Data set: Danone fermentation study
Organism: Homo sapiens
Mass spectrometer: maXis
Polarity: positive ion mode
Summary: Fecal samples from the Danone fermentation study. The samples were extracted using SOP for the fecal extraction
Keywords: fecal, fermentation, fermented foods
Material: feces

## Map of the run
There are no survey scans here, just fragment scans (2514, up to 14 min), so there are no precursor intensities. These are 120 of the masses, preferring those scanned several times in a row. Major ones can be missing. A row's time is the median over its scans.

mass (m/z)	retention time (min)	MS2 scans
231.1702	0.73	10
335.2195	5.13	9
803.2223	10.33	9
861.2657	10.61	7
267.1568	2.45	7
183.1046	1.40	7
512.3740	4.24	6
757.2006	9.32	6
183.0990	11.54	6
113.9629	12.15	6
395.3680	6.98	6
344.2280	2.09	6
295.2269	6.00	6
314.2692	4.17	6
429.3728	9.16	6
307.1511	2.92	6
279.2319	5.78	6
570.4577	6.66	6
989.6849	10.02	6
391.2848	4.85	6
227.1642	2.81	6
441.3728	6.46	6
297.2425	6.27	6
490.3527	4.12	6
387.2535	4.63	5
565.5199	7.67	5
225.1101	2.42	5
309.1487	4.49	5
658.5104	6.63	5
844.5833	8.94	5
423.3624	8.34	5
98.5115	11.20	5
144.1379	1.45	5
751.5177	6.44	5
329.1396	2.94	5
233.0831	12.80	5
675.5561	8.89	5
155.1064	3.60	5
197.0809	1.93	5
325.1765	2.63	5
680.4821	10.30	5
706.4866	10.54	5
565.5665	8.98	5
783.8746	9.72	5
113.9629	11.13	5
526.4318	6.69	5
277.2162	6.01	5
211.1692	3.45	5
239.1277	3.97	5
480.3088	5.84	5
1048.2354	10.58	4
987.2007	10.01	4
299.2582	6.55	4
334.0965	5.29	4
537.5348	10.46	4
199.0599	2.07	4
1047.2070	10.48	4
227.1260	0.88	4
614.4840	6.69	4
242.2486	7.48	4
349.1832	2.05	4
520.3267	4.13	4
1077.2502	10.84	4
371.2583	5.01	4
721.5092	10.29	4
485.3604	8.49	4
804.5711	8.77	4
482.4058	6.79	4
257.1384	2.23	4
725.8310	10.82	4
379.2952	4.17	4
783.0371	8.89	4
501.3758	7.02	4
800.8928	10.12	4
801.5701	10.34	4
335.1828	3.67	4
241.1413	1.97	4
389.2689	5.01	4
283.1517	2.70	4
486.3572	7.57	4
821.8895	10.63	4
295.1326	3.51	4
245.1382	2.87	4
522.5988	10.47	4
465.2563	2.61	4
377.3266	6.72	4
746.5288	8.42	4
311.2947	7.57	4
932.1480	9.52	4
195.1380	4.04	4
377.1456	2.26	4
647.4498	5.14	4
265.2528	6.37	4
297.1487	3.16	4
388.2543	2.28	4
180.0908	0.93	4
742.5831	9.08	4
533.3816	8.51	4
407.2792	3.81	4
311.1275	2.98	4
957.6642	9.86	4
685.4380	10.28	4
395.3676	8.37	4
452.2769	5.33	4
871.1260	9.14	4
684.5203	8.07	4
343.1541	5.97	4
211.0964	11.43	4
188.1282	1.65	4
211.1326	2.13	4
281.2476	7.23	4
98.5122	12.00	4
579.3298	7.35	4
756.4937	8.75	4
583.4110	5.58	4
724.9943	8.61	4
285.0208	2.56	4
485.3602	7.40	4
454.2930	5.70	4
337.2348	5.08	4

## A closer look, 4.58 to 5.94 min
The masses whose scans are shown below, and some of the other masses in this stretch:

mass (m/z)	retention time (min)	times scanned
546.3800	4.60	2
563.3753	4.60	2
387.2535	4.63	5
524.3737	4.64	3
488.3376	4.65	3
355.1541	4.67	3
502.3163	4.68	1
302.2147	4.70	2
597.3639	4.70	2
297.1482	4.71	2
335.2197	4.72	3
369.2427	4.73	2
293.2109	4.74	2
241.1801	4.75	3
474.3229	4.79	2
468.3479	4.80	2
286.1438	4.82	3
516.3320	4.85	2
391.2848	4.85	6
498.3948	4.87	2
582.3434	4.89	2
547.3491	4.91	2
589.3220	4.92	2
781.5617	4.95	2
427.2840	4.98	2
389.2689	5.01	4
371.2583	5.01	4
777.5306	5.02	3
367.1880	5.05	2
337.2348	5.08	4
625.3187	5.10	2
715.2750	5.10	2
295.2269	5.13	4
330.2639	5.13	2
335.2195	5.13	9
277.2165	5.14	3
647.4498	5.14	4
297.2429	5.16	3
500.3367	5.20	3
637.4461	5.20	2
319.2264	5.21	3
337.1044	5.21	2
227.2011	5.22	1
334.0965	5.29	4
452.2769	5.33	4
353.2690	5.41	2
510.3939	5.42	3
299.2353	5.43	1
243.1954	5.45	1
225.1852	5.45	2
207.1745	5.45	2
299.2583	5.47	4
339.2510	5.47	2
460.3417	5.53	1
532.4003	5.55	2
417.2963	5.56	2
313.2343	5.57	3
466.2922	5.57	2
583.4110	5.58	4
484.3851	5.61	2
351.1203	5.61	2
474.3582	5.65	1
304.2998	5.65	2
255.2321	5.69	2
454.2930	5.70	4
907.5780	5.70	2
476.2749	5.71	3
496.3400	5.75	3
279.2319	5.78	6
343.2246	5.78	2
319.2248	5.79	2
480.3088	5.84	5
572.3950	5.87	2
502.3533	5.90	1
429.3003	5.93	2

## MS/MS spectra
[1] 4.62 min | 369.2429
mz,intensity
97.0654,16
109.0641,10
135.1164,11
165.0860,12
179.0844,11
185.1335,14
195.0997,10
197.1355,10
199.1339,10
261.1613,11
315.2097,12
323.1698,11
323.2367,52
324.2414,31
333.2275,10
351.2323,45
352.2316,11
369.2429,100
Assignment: Tentative composition C24H33O3+.

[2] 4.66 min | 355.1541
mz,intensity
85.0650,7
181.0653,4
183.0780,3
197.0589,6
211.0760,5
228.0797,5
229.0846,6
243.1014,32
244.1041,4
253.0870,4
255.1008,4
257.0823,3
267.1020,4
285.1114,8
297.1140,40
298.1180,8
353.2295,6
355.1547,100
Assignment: Tentative composition C21H23O5+. This scan alone may not settle the call.

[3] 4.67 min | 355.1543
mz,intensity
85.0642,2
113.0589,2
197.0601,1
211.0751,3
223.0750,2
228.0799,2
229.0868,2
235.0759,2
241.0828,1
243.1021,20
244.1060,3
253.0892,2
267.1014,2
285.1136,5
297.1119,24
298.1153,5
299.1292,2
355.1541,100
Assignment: Tentative composition C21H23O5+. This scan alone may not settle the call.

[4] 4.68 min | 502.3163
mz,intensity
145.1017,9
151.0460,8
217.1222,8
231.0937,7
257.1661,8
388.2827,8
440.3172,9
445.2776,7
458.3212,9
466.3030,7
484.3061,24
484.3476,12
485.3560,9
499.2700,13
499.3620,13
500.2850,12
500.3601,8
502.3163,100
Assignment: Tentative composition C29H44NO6+.

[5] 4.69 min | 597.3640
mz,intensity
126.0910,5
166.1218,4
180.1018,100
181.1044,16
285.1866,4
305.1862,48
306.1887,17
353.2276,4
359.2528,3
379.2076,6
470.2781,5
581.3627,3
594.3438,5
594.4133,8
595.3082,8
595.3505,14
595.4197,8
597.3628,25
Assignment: [M+H]+ of C33H48N4O6; best candidate, uncertain: Stercobilinogen, CCC1C(=O)NC(Cc2[nH]c(Cc3[nH]c(CC4NC(=O)C(C)C4CC)c(C)c3CCC(=O)O)c(CCC(=O)O)c2C)C1C.
Peak formulas, by exact mass:
m/z 597.3628 C33H49N4O6+ precursor
m/z 470.2781 C30H36N3O2+
m/z 180.1018 C10H14NO2+
m/z 166.1218 C10H16NO+
m/z 126.0910 C7H12NO+
Candidates for C33H48N4O6 [M+H]+, with the chance of each:
Stercobilinogen, CCC1C(=O)NC(Cc2[nH]c(Cc3[nH]c(CC4NC(=O)C(C)C4CC)c(C)c3CCC(=O)O)c(CCC(=O)O)c2C)C1C, p=69%
none of these, p=31%

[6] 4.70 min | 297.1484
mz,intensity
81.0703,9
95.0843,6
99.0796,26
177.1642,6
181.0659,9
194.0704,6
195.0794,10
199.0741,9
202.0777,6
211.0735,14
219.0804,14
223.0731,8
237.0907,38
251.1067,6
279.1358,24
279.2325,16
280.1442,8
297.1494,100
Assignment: Mass differences fit H2O to 279.1358, C2H6O to 251.1067. Formula candidates: C19H21O3+ 0.94. If C19H21O3+: peaks explained: 237.0907 C16H13O2+, 219.0804 C16H11O+, 199.0741 C13H11O2+, 195.0794 C14H11O+, 99.0796 C6H11O+, 95.0843 C7H11+, 81.0703 C6H9+.

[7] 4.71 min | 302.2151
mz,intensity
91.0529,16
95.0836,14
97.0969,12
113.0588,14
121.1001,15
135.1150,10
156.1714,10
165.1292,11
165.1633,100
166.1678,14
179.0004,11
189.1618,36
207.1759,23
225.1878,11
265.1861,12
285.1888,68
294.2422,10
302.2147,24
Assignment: The ion is C16H32NO2S+. This scan alone may not settle the call.

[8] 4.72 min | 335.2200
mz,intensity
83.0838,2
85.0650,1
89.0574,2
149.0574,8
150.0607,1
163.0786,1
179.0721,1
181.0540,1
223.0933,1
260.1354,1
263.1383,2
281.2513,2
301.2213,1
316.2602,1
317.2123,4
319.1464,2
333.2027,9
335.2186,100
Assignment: Tentative composition C18H32NaO4+. This scan alone may not settle the call.

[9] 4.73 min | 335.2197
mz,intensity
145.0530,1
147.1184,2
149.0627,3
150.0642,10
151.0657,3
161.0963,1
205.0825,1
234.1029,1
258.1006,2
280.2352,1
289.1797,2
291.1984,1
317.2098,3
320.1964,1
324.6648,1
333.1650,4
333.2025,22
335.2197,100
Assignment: Tentative composition C18H32NaO4+.

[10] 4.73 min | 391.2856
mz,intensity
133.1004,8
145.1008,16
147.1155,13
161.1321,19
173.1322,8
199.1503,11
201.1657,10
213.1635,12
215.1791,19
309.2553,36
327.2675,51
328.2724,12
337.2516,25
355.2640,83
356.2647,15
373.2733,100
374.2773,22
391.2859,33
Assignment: [M+H]+ of C24H38O4; best candidate, uncertain: 12-Ketolithocholic acid, CC(CCC(=O)O)C1CCC2C3CCC4CC(O)CCC4(C)C3CC(=O)C12C. Class: Steroids and steroid derivatives.
Peak formulas, by exact mass:
m/z 391.2859 C24H39O4+ precursor
m/z 373.2733 C24H37O3+ loss of H2O
m/z 337.2516 C24H33O+ loss of 3 H2O
m/z 327.2675 C23H35O+ loss of CH2O2 + H2O
m/z 309.2553 C23H33+
m/z 215.1791 C16H23+ loss of C8H16O4
m/z 213.1635 C16H21+ loss of C8H18O4
m/z 173.1322 C13H17+
m/z 161.1321 C12H17+
m/z 147.1155 C11H15+
m/z 145.1008 C11H13+
m/z 133.1004 C10H13+
Candidates for C24H38O4 [M+H]+, with the chance of each:
12-Ketolithocholic acid, CC(CCC(=O)O)C1CCC2C3CCC4CC(O)CCC4(C)C3CC(=O)C12C, p=58%
CC(CCC(=O)O)C1CCC2C3CCC4CCCCC4(C)C3C(=O)C(O)C12C, p=7%
3beta-Hydroxy-11-oxo-5beta-cholan-24-oic Acid, CC(CCC(=O)O)C1CCC2C3CCC4CC(O)CCC4(C)C3C(=O)CC12C, p=4%
3a,7k-chenodeoxy-cholic-acid, CC(CCC(=O)O)C1CCC2C3C(=O)CC4CC(O)CCC4(C)C3CCC12C, p=4%
7beta-Hydroxy-12-oxo-5beta-cholan-24-oic Acid, CC(CCC(=O)O)C1CCC2C3C(O)CC4CCCCC4(C)C3CC(=O)C12C, p=4%
none of these, p=23%

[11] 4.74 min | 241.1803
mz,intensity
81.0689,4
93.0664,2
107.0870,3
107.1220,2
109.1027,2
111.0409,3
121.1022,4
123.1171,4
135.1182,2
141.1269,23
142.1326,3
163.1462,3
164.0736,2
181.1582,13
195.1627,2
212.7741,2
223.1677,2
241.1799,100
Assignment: The ion is C14H25O3+. This scan alone may not settle the call.
Peak formulas, by exact mass:
m/z 241.1799 C14H25O3+ precursor
m/z 223.1677 C14H23O2+ loss of H2O
m/z 181.1582 C12H21O+ loss of C2H4O2
m/z 141.1269 C9H17O+ loss of C5H8O2
m/z 123.1171 C9H15+ loss of C5H10O3
m/z 81.0689 C6H9+ loss of C8H16O3

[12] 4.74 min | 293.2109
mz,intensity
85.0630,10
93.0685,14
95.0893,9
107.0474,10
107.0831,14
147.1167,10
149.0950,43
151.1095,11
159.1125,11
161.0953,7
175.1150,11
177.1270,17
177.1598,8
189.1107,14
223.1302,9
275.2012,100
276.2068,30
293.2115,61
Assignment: The ion is C18H29O3+.

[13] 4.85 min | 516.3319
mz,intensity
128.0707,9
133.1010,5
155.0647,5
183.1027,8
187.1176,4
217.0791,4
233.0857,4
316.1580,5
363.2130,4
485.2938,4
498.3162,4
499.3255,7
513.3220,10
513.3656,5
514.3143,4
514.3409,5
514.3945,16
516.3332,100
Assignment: Low-mass fragments fit 133.1010 C10H13+, 128.0707 C6H10NO2+.

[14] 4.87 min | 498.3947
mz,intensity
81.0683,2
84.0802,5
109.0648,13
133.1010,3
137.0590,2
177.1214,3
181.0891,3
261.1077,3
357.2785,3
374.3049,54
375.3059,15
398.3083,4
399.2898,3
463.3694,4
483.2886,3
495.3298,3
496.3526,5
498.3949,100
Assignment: Tentative composition C32H52NO3+.
Peak formulas, by exact mass:
m/z 498.3949 C32H52NO3+ precursor
m/z 374.3049 C24H40NO2+ loss of C8H12O
m/z 357.2785 C24H37O2+ loss of C8H15NO
m/z 137.0590 C8H9O2+
m/z 133.1010 C10H13+
m/z 109.0648 C7H9O+
m/z 84.0802 C5H10N+

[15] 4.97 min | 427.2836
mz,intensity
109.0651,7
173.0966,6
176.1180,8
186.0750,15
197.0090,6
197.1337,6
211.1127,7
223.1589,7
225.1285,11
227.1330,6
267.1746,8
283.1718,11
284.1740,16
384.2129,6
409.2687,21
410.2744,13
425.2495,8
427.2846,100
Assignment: Tentative composition C27H39O4+.

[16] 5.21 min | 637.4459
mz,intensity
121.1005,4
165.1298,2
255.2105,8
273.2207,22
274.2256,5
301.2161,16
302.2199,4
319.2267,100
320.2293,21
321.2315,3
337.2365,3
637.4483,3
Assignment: The ion is C40H61O6+.

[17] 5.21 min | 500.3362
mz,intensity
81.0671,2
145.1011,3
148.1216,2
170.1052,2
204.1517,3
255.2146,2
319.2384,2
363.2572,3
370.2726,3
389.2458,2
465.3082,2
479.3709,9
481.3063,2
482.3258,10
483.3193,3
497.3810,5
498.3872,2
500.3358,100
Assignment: Tentative composition C30H46NO5+. This scan alone may not settle the call.

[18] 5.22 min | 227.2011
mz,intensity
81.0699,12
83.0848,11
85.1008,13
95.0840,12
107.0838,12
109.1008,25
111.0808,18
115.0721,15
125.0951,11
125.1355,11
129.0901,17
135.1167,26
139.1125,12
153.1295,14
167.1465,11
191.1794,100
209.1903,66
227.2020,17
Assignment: Mass differences fit H2O to 209.1903, 2 H2O to 191.1794. Low-mass fragments fit 129.0901 C7H13O2+, 109.1008 C8H13+, 85.1008 C6H13+, 83.0848 C6H11+, 81.0699 C6H9+.

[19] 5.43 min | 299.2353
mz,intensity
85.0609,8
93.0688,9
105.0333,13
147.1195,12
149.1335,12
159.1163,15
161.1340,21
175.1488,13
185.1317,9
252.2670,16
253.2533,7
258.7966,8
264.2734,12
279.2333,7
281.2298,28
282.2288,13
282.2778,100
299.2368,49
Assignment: Low-mass fragments fit 159.1163 C12H15+.

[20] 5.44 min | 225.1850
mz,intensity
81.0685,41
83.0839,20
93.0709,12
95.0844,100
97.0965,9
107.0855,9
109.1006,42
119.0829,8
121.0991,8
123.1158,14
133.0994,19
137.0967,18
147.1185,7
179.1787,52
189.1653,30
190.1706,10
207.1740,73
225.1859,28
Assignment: The ion is C14H25O2+.
Peak formulas, by exact mass:
m/z 225.1859 C14H25O2+ precursor
m/z 207.1740 C14H23O+ loss of H2O
m/z 179.1787 C13H23+ loss of CH2O2
m/z 123.1158 C9H15+ loss of C5H10O2
m/z 109.1006 C8H13+ loss of C6H12O2
m/z 107.0855 C8H11+ loss of C6H14O2
m/z 95.0844 C7H11+ loss of C7H14O2

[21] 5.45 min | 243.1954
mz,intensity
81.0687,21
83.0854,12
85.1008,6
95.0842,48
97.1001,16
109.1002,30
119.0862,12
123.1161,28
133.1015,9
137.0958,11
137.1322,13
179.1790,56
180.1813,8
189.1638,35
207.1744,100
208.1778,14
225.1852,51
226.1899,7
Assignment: Likely formula C14H26O3 ([M+H]+, ion C14H27O3+).
Peak formulas, by exact mass:
m/z 207.1744 C14H23O+ loss of 2 H2O
m/z 189.1638 C14H21+ loss of 3 H2O
m/z 179.1790 C13H23+ loss of CH2O2 + H2O
m/z 137.1322 C10H17+ loss of C4H10O3
m/z 133.1015 C10H13+
m/z 123.1161 C9H15+ loss of C5H12O3
m/z 109.1002 C8H13+ loss of C6H14O3
m/z 97.1001 C7H13+ loss of C7H14O3
m/z 95.0842 C7H11+ loss of C7H16O3
m/z 85.1008 C6H13+ loss of C8H14O3
m/z 83.0854 C6H11+ loss of C8H16O3
m/z 81.0687 C6H9+ loss of C8H18O3

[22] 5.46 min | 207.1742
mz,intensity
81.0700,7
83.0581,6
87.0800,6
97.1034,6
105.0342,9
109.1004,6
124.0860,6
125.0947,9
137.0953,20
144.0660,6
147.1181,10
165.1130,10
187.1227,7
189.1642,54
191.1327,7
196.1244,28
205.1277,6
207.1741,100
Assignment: Elutes with scan 21, and together they fit one molecule, C14H26O3, as [M+H]+ there and [M+H-2H2O]+ here. That would make the ion C14H23O+.

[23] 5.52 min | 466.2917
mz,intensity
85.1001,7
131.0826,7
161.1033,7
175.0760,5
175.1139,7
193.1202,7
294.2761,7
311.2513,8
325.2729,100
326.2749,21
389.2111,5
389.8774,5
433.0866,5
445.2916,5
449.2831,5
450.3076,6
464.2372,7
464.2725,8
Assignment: Lipid: LPE 17:1 (C22H44NO7P, [M+H]+).
Peak formulas, by exact mass:
m/z 325.2729 C20H37O3+ loss of C2H8NO4P
m/z 85.1001 C6H13+

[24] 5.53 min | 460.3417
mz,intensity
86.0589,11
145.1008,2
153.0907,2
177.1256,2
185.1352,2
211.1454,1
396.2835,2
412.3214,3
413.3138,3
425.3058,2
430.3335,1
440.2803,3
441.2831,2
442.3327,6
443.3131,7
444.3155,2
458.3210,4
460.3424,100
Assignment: Tentative composition C28H46NO4+.

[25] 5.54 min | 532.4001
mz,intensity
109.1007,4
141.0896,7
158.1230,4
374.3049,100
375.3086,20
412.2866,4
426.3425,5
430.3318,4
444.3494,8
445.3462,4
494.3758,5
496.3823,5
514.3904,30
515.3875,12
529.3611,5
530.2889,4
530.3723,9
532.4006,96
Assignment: Tentative composition C32H54NO5+.
Peak formulas, by exact mass:
m/z 532.4006 C32H54NO5+ precursor
m/z 374.3049 C24H40NO2+ loss of C8H14O3
m/z 141.0896 C8H13O2+

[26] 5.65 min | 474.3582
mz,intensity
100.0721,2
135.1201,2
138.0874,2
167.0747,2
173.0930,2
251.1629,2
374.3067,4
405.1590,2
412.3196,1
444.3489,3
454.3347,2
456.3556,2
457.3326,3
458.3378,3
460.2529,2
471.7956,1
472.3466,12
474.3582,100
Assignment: Tentative composition C29H48NO4+.

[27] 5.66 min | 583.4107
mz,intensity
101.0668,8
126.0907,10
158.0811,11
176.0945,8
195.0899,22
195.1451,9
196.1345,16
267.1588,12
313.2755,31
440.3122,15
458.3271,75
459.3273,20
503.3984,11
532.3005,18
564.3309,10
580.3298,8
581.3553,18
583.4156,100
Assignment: Low-mass fragments fit 158.0811 C7H12NO3+, 126.0907 C7H12NO+.

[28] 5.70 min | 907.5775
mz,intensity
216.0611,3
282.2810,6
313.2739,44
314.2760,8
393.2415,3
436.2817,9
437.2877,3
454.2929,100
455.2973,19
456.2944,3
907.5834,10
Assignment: The ion is C42H89N2O14P2+.
Peak formulas, by exact mass:
m/z 907.5834 C42H89N2O14P2+ precursor
m/z 454.2929 C28H40NO4+

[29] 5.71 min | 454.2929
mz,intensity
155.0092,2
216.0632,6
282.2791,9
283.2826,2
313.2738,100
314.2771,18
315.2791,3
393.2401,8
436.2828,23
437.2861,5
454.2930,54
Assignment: Level 3: LPE 16:0 | C21H44NO7P | [M+H]+.
Peak formulas, by exact mass:
m/z 454.2930 C21H45NO7P+ precursor
m/z 216.0632 C5H15NO6P+

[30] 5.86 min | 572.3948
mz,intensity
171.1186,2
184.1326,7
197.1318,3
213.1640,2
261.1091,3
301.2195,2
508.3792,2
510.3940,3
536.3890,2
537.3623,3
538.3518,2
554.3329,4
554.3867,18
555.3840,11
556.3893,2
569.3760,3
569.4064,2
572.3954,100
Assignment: Tentative composition C34H54NO6+.

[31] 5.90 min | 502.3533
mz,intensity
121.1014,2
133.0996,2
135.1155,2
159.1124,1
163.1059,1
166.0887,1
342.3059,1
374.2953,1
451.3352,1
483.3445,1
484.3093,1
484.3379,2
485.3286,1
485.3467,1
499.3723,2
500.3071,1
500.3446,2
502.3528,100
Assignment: Tentative composition C30H48NO5+.

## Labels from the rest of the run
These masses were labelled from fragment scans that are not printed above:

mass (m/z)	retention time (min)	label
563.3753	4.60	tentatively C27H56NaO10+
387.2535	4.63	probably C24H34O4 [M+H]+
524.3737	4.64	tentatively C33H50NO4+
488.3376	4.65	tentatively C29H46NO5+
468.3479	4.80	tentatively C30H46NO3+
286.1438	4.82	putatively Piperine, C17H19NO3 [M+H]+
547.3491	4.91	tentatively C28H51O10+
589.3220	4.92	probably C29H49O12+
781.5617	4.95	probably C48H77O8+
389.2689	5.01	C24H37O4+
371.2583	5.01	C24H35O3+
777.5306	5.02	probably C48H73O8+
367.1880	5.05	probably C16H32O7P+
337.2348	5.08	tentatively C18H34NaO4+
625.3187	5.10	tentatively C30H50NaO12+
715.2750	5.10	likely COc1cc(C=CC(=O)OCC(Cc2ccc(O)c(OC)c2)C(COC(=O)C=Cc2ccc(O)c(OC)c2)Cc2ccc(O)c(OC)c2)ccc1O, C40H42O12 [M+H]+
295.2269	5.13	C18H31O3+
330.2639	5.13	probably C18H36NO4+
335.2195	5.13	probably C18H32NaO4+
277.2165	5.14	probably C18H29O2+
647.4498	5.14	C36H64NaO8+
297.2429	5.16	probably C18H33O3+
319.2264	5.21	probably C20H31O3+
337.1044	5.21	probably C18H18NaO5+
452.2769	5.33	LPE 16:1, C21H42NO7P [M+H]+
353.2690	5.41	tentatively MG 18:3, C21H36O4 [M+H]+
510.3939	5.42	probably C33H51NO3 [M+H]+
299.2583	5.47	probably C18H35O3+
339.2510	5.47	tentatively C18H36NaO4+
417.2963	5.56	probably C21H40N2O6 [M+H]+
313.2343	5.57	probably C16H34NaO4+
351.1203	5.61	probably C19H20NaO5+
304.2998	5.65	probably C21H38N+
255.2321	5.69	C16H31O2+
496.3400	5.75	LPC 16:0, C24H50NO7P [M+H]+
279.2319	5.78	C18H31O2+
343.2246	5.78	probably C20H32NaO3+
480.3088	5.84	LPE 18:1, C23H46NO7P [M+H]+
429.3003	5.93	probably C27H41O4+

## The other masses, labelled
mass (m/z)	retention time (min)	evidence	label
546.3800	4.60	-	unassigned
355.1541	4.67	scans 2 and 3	tentatively C21H23O5+
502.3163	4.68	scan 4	tentatively C29H44NO6+
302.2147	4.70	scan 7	probably C16H32NO2S+
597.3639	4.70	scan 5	tentatively Stercobilinogen, C33H48N4O6 [M+H]+
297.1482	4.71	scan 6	unassigned
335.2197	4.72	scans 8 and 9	tentatively C18H32NaO4+
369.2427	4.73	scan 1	tentatively C24H33O3+
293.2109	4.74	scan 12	probably C18H29O3+
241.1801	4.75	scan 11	probably C14H25O3+
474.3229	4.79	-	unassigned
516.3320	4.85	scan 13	unassigned
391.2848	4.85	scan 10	tentatively 12-Ketolithocholic acid, C24H38O4 [M+H]+
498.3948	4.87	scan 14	tentatively C32H52NO3+
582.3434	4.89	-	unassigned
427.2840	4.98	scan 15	tentatively C27H39O4+
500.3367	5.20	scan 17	tentatively C30H46NO5+
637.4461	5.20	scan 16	probably C40H61O6+
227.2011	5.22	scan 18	unassigned
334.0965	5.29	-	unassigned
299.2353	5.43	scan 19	unassigned
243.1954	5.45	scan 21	probably C14H26O3 [M+H]+
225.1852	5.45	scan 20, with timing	probably [M+H-H2O]+ of the molecule that gives 243.1954 (C14H26O3)
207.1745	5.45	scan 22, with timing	probably [M+H-2H2O]+ of the molecule that gives 243.1954 (C14H26O3)
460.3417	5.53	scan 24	tentatively C28H46NO4+
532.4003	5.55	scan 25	tentatively C32H54NO5+
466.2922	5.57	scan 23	LPE 17:1, C22H44NO7P [M+H]+
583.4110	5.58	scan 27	unassigned
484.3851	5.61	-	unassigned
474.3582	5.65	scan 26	tentatively C29H48NO4+
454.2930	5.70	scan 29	LPE 16:0, C21H44NO7P [M+H]+
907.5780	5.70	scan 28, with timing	probably [2M+H]+ of the molecule that gives 454.2930 (LPE 16:0)
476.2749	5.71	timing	probably [M+Na]+ of the molecule that gives 454.2930 (LPE 16:0)
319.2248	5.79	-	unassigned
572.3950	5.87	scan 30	tentatively C34H54NO6+
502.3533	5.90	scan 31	tentatively C30H48NO5+

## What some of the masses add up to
- At 5.45 min, 3 masses probably come from one molecule, C14H26O3: 243.1954 [M+H]+, 225.1852 [M+H-H2O]+ and 207.1745 [M+H-2H2O]+.
- At 5.70 min, 3 masses probably come from one molecule, LPE 16:0 (C21H44NO7P): 454.2930 [M+H]+, 476.2749 [M+Na]+ and 907.5780 [2M+H]+.